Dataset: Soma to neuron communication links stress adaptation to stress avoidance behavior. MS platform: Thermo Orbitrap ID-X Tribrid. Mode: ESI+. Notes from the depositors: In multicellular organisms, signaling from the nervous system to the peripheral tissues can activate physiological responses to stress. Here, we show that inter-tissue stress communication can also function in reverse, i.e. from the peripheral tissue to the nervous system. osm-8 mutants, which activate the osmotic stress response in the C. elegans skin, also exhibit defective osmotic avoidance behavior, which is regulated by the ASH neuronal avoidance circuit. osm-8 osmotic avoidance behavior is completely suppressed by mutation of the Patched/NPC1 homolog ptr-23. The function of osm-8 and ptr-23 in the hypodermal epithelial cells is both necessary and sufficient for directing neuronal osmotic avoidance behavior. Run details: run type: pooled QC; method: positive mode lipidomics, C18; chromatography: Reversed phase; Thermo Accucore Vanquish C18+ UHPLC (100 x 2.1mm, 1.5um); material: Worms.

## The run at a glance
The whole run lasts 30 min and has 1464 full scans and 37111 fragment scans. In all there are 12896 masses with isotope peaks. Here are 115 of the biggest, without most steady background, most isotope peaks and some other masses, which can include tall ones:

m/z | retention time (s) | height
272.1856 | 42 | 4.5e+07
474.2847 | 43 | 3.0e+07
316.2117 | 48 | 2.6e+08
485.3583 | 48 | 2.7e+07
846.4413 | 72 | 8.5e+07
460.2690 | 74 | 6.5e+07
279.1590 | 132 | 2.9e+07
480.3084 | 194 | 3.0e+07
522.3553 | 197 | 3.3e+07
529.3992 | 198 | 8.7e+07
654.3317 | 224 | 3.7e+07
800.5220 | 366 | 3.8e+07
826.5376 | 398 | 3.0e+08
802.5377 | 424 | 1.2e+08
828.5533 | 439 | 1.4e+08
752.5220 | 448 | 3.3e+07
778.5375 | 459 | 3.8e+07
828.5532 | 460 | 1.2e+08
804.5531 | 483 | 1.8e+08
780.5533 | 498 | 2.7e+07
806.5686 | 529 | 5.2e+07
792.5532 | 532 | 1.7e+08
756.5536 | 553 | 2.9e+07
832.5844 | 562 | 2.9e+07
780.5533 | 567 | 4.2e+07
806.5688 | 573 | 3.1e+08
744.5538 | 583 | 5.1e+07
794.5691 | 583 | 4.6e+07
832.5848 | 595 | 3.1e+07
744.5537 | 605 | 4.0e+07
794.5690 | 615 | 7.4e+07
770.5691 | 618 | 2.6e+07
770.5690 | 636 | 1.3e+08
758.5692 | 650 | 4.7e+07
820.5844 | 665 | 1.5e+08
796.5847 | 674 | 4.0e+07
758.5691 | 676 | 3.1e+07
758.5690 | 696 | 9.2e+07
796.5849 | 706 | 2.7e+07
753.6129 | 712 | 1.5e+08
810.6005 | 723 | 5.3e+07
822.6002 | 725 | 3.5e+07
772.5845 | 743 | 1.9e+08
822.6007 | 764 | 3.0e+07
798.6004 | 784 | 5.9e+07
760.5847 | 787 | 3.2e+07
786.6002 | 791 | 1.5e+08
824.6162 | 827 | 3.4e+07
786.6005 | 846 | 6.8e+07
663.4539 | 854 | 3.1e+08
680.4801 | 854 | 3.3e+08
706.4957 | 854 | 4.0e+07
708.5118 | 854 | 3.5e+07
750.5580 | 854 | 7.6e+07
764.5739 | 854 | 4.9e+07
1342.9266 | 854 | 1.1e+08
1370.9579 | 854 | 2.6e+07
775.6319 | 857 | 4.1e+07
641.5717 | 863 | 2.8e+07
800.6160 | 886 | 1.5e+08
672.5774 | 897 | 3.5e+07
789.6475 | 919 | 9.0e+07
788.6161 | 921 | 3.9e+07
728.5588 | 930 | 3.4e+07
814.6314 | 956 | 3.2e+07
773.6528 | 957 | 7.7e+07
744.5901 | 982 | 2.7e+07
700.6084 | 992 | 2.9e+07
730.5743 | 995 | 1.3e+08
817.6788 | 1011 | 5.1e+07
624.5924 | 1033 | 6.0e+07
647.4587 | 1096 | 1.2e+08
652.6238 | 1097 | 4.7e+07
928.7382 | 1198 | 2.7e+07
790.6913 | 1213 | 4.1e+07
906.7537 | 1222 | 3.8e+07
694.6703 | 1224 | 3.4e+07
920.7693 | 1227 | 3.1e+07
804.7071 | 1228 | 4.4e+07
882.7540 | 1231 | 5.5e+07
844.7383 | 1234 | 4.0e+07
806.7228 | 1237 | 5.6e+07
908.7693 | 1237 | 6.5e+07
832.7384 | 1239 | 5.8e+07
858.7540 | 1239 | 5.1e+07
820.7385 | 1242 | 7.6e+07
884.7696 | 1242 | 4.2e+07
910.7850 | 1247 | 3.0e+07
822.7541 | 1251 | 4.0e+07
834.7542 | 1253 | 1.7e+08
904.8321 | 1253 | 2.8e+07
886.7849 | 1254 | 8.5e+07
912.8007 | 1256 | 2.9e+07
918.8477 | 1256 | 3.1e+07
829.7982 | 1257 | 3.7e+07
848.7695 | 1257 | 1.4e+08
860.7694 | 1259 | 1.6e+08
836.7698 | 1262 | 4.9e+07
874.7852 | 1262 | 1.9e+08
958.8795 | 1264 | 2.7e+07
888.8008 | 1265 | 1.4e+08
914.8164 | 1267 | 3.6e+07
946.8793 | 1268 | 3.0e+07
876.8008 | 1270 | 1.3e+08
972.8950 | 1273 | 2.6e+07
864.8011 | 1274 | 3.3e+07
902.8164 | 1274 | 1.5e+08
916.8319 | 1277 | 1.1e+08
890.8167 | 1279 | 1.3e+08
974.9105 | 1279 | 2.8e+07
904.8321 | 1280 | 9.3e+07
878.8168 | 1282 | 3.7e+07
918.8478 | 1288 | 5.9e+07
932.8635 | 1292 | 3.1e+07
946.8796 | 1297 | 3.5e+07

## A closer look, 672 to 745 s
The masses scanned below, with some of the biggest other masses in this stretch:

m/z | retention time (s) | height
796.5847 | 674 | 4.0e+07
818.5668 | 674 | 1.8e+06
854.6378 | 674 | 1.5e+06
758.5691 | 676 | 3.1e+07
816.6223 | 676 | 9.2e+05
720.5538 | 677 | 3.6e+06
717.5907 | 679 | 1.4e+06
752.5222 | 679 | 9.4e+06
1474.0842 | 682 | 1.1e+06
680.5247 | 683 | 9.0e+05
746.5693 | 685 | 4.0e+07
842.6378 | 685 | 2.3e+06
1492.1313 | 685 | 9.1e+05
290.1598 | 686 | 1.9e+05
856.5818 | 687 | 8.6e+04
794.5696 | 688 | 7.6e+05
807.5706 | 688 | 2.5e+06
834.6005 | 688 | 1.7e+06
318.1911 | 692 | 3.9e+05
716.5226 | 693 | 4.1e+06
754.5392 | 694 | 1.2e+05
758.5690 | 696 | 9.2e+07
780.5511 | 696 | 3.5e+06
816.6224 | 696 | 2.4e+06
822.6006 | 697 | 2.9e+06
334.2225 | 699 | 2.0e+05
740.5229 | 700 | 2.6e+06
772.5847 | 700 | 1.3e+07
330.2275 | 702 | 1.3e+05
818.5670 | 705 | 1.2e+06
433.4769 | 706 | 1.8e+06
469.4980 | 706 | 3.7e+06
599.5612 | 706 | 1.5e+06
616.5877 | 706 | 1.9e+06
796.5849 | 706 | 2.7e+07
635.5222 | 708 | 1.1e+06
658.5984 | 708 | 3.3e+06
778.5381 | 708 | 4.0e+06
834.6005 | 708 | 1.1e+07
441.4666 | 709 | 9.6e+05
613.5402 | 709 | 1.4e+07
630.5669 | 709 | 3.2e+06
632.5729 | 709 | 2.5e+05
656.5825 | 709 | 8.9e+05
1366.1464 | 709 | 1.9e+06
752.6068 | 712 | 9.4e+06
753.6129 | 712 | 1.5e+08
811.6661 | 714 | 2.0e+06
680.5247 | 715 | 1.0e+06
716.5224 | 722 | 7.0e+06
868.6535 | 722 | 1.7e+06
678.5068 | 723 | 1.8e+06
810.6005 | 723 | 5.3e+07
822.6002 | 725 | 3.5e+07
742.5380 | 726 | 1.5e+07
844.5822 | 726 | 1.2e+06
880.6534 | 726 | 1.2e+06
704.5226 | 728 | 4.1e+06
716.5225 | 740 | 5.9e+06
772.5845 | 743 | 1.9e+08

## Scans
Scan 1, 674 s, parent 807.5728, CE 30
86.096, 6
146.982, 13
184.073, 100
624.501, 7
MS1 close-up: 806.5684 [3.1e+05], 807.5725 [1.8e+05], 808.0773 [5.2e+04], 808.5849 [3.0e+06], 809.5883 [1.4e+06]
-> Best ion formula, uncertain: C44H82NNaO8P+. The selected precursor is its M+1 isotope peak.

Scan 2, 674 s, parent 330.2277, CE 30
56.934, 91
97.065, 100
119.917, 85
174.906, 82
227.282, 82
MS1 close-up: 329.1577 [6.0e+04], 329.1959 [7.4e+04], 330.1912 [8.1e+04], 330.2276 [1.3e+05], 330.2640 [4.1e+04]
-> Best ion formula, uncertain: C17H32NO5+. Much of the strong signal is not assigned to this ion. The spectrum may be mixed.

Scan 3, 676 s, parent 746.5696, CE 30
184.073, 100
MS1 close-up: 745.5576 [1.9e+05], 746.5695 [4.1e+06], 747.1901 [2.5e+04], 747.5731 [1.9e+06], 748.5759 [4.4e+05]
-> C41H81NO8P+; most likely C41H80NO8P as [M+H]+. No structure assigned.
Assigned peaks:
m/z 184.073 C5H15NO4P+

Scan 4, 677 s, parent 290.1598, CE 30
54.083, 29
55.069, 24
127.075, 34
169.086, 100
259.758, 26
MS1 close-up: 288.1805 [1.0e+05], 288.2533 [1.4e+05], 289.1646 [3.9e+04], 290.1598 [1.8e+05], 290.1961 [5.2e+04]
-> Best ion formula, uncertain: C13H24NO6+.
Assigned peaks:
m/z 127.075 C7H11O2+
m/z 169.086 C9H13O3+

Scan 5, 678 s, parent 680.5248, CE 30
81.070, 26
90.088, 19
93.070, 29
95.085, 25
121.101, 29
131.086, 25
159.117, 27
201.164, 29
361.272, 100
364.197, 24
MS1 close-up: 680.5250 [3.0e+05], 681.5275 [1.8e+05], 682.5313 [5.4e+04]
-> Best ion formula, uncertain: C43H70NO5+.
Assigned peaks:
m/z 81.070 C6H9+
m/z 93.070 C7H9+
m/z 95.085 C7H11+
m/z 121.101 C9H13+
m/z 131.086 C10H11+
m/z 159.117 C12H15+
m/z 201.164 C15H21+

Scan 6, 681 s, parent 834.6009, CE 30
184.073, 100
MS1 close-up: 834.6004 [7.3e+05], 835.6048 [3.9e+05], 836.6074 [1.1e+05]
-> C48H85NO8P+; most likely C48H84NO8P as [M+H]+. No structure assigned. Likely class: Glycerophospholipids.
Assigned peaks:
m/z 184.073 C5H15NO4P+

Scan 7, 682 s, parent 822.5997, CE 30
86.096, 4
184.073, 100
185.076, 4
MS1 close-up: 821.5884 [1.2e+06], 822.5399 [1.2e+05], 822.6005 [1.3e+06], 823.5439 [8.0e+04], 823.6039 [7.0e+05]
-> Ion formula C47H85NO8P+; adduct and structure open. Likely class: Glycerophospholipids.
Assigned peaks:
m/z 86.096 C5H12N+
m/z 184.073 C5H15NO4P+

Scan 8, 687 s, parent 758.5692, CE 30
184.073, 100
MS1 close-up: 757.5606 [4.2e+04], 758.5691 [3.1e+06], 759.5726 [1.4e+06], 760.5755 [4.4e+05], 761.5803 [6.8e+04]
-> Lipid PC 34:2 (C42H80NO8P, [M+H]+); chains and positions are not fixed.
Assigned peaks:
m/z 184.073 C5H15NO4P+

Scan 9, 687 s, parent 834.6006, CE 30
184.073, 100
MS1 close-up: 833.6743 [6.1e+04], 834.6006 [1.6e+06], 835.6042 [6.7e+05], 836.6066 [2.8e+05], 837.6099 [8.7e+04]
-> Lipid PC 40:6 (C48H84NO8P, [M+H]+); chains and positions are not fixed.
Assigned peaks:
m/z 184.073 C5H15NO4P+

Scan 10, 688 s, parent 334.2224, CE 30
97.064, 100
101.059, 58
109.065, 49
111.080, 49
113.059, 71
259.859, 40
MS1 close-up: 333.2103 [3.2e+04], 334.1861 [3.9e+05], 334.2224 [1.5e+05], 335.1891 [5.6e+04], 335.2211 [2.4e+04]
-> Ion formula C16H32NO6+; adduct and structure open.
Assigned peaks:
m/z 97.064 C6H9O+
m/z 101.059 C5H9O2+
m/z 109.065 C7H9O+
m/z 111.080 C7H11O+
m/z 113.059 C6H9O2+

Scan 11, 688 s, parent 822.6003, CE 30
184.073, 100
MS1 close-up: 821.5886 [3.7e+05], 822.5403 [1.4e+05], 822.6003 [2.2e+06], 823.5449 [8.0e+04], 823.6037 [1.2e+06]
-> Best ion formula, uncertain: C47H85NO8P+.
Assigned peaks:
m/z 184.073 C5H15NO4P+

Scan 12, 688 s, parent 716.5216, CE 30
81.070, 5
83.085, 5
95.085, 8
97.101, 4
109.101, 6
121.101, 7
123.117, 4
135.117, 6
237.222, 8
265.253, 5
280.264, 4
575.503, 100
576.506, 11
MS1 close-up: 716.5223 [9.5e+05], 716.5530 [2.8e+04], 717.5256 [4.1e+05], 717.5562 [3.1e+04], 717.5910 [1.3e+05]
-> PE 34:2, C39H74NO8P, [M+H]+; phosphatidylethanolamine by its class-specific fragments.
Assigned peaks:
m/z 81.070 C6H9+
m/z 83.085 C6H11+
m/z 95.085 C7H11+
m/z 97.101 C7H13+
m/z 109.101 C8H13+
m/z 121.101 C9H13+
m/z 123.117 C9H15+
m/z 135.117 C10H15+
m/z 237.222 C16H29O+
m/z 265.253 C18H33O+
m/z 575.503 C37H67O4+

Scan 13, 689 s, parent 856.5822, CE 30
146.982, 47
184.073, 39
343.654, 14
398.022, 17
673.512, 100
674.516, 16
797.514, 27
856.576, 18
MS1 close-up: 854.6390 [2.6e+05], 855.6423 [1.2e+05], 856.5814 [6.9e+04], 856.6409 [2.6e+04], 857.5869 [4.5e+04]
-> C48H84NNaO8P+; most likely C48H84NO8P as [M+Na]+. No structure assigned. Likely class: Glycerophospholipids.
Assigned peaks:
m/z 146.982 C2H5NaO4P+
m/z 673.512 C36H75NaO7P+
m/z 856.576 precursor

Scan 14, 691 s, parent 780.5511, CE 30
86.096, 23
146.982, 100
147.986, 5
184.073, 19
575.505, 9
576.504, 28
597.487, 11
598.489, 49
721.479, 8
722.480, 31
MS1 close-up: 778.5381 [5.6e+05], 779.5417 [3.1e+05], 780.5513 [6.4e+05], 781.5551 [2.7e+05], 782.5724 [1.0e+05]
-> Lipid PC 34:2 (C42H80NO8P, [M+Na]+); chains and positions are not fixed. Another ion of the same compound would help confirm this.
Assigned peaks:
m/z 86.096 C5H12N+
m/z 146.982 C2H5NaO4P+
m/z 597.487 C39H65O4+
m/z 721.479 C39H71NaO8P+ loss of C3H9N

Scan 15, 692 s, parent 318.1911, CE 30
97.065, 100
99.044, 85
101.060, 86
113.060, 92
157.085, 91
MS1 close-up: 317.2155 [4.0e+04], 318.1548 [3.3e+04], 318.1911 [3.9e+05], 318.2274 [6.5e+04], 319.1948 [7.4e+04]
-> Ion formula C15H28NO6+; adduct and structure open.
Assigned peaks:
m/z 97.065 C6H9O+
m/z 99.044 C5H7O2+
m/z 101.060 C5H9O2+
m/z 113.060 C6H9O2+
m/z 157.085 C8H13O3+

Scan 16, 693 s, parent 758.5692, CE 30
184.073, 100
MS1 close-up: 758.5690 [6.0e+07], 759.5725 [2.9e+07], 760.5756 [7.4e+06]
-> Lipid PC 34:2 (C42H80NO8P, [M+H]+); chains and positions are not fixed.
Assigned peaks:
m/z 184.073 C5H15NO4P+

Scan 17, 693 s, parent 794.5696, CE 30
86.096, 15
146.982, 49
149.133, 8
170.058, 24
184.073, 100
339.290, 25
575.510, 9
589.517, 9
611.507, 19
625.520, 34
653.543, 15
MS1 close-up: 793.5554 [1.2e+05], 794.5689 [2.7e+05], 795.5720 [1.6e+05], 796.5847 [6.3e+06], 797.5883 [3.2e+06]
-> Ion formula C45H81NO8P+; adduct and structure open. Likely class: Glycerophospholipids.
Assigned peaks:
m/z 86.096 C5H12N+
m/z 184.073 C5H15NO4P+
m/z 589.517 C38H69O4+
m/z 625.520 C44H67NO+•

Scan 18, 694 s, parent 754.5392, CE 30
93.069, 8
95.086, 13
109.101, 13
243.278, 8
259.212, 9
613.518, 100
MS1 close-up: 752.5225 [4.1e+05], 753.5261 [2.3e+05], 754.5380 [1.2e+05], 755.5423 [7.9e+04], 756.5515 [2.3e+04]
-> Level 3: PE 37:4 | C42H76NO8P | [M+H]+.
Assigned peaks:
m/z 93.069 C7H9+
m/z 95.086 C7H11+
m/z 109.101 C8H13+
m/z 613.518 C40H69O4+

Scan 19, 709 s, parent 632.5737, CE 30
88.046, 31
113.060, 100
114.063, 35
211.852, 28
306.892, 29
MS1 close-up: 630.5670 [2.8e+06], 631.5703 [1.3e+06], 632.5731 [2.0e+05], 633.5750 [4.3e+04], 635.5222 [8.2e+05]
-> Best ion formula, uncertain: C37H76NO6+. The selected precursor is its M+2 isotope peak.

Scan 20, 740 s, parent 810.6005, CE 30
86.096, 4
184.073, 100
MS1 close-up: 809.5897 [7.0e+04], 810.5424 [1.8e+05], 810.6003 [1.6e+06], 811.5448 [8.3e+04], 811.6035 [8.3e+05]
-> Fragments are those of a phosphatidylcholine. Mass fits PC 38:4, C46H84NO8P, as [M+H]+.
Assigned peaks:
m/z 86.096 C5H12N+
m/z 184.073 C5H15NO4P+

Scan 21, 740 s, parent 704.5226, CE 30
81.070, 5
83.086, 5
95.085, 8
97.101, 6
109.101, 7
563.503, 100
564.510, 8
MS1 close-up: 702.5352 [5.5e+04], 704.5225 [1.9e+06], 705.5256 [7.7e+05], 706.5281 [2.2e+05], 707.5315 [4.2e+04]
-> [M+H]+ of PE 33:1, C38H74NO8P (rule-based lipid annotation).
Assigned peaks:
m/z 81.070 C6H9+
m/z 83.086 C6H11+
m/z 95.085 C7H11+
m/z 97.101 C7H13+
m/z 109.101 C8H13+
m/z 563.503 C36H67O4+
m/z 564.510 C32H71NO4P+

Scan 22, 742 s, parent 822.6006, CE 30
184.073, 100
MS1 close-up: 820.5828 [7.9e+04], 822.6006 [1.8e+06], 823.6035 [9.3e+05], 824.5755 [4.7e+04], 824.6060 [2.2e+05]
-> Best ion formula, uncertain: C47H85NO8P+.
Assigned peaks:
m/z 184.073 C5H15NO4P+

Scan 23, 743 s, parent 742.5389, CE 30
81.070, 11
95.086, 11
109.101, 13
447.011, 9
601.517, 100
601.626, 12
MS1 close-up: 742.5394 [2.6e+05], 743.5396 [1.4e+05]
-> [M+H]+ of PE 36:3, C41H76NO8P (rule-based lipid annotation). Sum composition; the individual chains are not resolved.
Assigned peaks:
m/z 81.070 C6H9+
m/z 95.086 C7H11+
m/z 109.101 C8H13+
m/z 601.517 C39H69O4+

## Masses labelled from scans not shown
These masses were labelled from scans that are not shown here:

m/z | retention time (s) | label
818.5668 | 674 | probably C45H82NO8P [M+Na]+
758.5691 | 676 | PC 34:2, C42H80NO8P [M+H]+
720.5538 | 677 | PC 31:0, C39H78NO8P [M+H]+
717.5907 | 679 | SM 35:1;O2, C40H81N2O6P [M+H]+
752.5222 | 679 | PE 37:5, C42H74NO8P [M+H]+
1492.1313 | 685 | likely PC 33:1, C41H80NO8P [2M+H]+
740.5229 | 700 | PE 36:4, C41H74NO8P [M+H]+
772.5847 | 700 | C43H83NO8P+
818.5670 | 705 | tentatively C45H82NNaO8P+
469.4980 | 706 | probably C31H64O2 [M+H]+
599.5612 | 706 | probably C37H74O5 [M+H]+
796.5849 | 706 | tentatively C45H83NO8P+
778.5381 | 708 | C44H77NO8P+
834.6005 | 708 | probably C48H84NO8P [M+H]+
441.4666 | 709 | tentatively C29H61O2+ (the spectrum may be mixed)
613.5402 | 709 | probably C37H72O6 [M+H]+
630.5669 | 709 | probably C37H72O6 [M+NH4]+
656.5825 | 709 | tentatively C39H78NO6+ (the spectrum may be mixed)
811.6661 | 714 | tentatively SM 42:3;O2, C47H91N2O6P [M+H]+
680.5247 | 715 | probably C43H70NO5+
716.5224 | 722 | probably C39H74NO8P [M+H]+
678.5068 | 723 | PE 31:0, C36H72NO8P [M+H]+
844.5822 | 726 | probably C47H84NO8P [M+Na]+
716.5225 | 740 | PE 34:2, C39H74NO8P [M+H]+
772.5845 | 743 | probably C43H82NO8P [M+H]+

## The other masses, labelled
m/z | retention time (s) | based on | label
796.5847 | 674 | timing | probably [M+H]+ of the molecule that gives 818.5668 (C45H82NO8P)
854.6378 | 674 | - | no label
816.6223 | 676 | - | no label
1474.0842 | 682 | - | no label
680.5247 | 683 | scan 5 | tentatively C43H70NO5+
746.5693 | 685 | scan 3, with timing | probably [M+H]+ of the molecule that gives 1492.1313 (likely PC 33:1)
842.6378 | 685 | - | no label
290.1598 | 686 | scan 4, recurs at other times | tentatively C13H24NO6+ (perhaps background, or a peak's tail)
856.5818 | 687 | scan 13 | probably C48H84NO8P [M+Na]+
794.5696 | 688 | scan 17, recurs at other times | C45H81NO8P+ (perhaps background, or a peak's tail)
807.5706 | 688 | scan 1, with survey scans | probably an isotope peak of 806.5671
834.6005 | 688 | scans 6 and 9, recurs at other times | PC 40:6, C48H84NO8P [M+H]+ (perhaps background, or a peak's tail)
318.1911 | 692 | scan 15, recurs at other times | C15H28NO6+ (perhaps background, or a peak's tail)
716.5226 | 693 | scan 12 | PE 34:2, C39H74NO8P [M+H]+
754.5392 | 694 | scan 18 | PE 37:4, C42H76NO8P [M+H]+
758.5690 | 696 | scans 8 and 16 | PC 34:2, C42H80NO8P [M+H]+
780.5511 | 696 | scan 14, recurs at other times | likely PC 34:2, C42H80NO8P [M+Na]+ (perhaps background, or a peak's tail)
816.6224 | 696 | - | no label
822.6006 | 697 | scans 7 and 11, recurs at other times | C47H85NO8P+ (perhaps background, or a peak's tail)
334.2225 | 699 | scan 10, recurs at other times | C16H32NO6+ (perhaps background, or a peak's tail)
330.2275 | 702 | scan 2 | tentatively C17H32NO5+ (the spectrum may be mixed)
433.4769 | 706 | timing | probably [M+H-2H2O]+ of the molecule that gives 469.4980 (C31H64O2)
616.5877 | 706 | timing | probably [M+NH4]+ of the molecule that gives 599.5612 (C37H74O5)
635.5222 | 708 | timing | probably [M+Na]+ of the molecule that gives 613.5402 (C37H72O6)
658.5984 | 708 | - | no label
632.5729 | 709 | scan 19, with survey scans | probably an isotope peak of 630.5669
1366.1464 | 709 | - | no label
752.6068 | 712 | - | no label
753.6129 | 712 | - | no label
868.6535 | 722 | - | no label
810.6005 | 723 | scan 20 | PC 38:4, C46H84NO8P [M+H]+
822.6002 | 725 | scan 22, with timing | probably [M+H]+ of the molecule that gives 844.5822 (C47H84NO8P)
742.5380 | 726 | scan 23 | PE 36:3, C41H76NO8P [M+H]+
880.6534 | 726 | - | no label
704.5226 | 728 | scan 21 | PE 33:1, C38H74NO8P [M+H]+

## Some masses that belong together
- At 674 s, 2 masses probably come from one molecule, C45H82NO8P: 818.5668 [M+Na]+ and 796.5847 [M+H]+.
- At 685 s, 2 masses probably come from one molecule, likely PC 33:1 (C41H80NO8P): 1492.1313 [2M+H]+ and 746.5693 [M+H]+.
- At 706 s, 2 masses probably come from one molecule, C31H64O2: 469.4980 [M+H]+ and 433.4769 [M+H-2H2O]+.
- At 706 s, 2 masses probably come from one molecule, C37H74O5: 599.5612 [M+H]+ and 616.5877 [M+NH4]+.
- At 709 s, 2 masses probably come from one molecule, C37H72O6: 613.5402 [M+H]+ and 635.5222 [M+Na]+.
- At 726 s, 2 masses probably come from one molecule, C47H84NO8P: 844.5822 [M+Na]+ and 822.6002 [M+H]+.